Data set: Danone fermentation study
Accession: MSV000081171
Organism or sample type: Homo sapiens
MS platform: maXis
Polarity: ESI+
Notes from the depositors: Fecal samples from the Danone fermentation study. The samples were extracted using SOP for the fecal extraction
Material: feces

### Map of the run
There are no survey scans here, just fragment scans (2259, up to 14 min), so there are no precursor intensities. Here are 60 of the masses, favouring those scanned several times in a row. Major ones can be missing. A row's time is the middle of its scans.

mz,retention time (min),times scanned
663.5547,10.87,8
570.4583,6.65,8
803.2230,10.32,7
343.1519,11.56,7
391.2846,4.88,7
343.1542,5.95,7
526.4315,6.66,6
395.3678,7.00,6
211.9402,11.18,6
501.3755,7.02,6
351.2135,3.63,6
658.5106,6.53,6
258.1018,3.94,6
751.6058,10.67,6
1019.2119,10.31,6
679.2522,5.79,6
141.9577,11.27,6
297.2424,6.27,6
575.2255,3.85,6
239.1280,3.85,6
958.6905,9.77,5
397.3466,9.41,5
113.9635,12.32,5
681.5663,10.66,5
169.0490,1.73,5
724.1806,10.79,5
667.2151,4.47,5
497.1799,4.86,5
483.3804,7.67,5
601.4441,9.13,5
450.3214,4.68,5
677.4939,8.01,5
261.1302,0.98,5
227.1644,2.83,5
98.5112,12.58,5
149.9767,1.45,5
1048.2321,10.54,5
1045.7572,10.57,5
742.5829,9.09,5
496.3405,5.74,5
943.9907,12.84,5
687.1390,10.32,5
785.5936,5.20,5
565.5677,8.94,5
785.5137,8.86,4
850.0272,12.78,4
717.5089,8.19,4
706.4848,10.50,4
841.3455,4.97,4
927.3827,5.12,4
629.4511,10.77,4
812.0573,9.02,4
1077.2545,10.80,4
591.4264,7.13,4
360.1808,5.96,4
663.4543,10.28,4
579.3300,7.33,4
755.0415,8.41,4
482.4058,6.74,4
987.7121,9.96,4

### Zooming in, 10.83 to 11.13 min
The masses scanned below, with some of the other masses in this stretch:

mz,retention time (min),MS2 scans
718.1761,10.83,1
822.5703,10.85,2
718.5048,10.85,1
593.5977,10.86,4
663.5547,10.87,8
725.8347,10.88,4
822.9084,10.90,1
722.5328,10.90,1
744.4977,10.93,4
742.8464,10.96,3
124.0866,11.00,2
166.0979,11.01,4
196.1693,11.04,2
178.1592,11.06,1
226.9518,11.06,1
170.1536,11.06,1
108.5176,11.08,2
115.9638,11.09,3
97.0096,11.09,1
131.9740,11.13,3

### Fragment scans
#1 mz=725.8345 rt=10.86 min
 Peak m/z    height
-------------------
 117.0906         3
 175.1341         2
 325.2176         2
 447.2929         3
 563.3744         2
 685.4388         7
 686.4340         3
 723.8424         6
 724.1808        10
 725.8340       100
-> Small ions: 117.0906 C6H13O2+.

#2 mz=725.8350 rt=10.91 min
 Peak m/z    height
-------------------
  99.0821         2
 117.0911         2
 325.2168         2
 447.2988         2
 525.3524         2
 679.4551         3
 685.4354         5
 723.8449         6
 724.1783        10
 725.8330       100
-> Small ions: 117.0911 C6H13O2+.

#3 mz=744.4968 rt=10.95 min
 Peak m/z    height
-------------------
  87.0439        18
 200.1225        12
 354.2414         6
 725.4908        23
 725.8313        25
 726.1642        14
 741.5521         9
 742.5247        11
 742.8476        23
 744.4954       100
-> Small ions: 87.0439 C4H7O2+.

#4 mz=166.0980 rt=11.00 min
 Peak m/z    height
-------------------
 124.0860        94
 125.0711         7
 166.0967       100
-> Likely formula C8H11N3O ([M+H]+, ion C8H12N3O+). (p = 0.84).
Peak assignments:
124.0860 C6H10N3+ (loss of C2H2O)
125.0711 C6H9N2O+ (loss of C2H3N)
166.0967 C8H12N3O+ precursor

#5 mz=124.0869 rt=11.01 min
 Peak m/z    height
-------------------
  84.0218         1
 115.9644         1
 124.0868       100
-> The ion is C6H10N3+. This scan alone may not settle the call.

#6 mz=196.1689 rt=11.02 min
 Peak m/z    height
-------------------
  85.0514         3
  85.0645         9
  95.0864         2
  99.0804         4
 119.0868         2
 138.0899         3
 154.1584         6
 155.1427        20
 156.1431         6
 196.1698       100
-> The ion is C12H22NO+. This scan alone may not settle the call. (p = 0.94).
Peak assignments:
85.0645 C5H9O+ (loss of C7H13N)
99.0804 C6H11O+ (loss of C6H11N)
154.1584 C10H20N+ (loss of C2H2O)
155.1427 C10H19O+ (loss of C2H3N)
196.1698 C12H22NO+ precursor

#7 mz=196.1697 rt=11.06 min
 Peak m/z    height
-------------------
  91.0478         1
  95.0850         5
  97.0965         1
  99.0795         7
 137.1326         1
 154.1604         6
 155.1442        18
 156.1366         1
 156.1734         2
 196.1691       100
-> The ion is C12H22NO+. This scan alone may not settle the call.

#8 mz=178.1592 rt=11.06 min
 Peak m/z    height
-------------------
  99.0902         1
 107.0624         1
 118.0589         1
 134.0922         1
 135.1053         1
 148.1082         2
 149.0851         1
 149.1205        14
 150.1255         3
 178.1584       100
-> Likely formula C12H19N ([M+H]+, ion C12H20N+). This scan alone may not settle the call. (p = 0.87).
Peak assignments:
149.1205 C10H15N+•
178.1584 C12H20N+ precursor
Possible structures for C12H19N [M+H]+ (probability):
28% 4-methyl-2,6-dipropylpyridine, CCCc1cc(C)cc(CCC)n1
6% 2-methyl-4,6-dipropylpyridine, CCCc1cc(C)nc(CCC)c1
3% 5-ethyl-N-methyl-2-propan-2-ylaniline, CCc1ccc(C(C)C)c(NC)c1
63% none of these

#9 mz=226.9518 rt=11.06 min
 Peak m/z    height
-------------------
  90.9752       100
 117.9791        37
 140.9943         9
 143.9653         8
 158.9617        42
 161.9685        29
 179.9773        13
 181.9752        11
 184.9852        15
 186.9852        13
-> Reads as salt cluster ion. (p = 0.80)

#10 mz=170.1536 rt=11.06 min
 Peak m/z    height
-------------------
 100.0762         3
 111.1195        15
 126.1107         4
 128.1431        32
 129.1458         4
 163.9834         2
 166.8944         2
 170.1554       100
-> Losses from the precursor: C2H2O to 128.1431. Small ions: 128.1431 C8H18N+.

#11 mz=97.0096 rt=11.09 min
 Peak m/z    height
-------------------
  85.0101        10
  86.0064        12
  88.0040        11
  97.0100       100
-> Best ion formula, uncertain: C2H3F2O2+. This scan alone may not settle the call.

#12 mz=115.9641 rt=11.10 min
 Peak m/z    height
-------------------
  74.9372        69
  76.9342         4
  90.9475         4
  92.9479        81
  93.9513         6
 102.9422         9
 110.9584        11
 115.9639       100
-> Reads as inorganic or metal-containing ion. (p = 0.80)

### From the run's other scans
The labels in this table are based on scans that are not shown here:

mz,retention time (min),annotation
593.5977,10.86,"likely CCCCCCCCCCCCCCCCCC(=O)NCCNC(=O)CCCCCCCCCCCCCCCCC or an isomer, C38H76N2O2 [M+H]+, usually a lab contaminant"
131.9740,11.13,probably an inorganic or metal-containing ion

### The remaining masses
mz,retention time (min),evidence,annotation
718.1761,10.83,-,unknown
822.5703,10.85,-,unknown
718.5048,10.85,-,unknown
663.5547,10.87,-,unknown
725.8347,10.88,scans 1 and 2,unknown
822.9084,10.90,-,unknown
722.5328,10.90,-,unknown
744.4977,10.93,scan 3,unknown
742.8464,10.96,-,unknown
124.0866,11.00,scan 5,probably C6H10N3+
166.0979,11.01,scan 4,probably C8H11N3O [M+H]+
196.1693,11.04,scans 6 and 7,probably C12H22NO+
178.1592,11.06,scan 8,probably C12H19N [M+H]+
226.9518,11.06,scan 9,probably a salt cluster ion
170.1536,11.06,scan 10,unknown
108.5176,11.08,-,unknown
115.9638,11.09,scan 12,probably an inorganic or metal-containing ion
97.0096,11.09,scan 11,tentatively C2H3F2O2+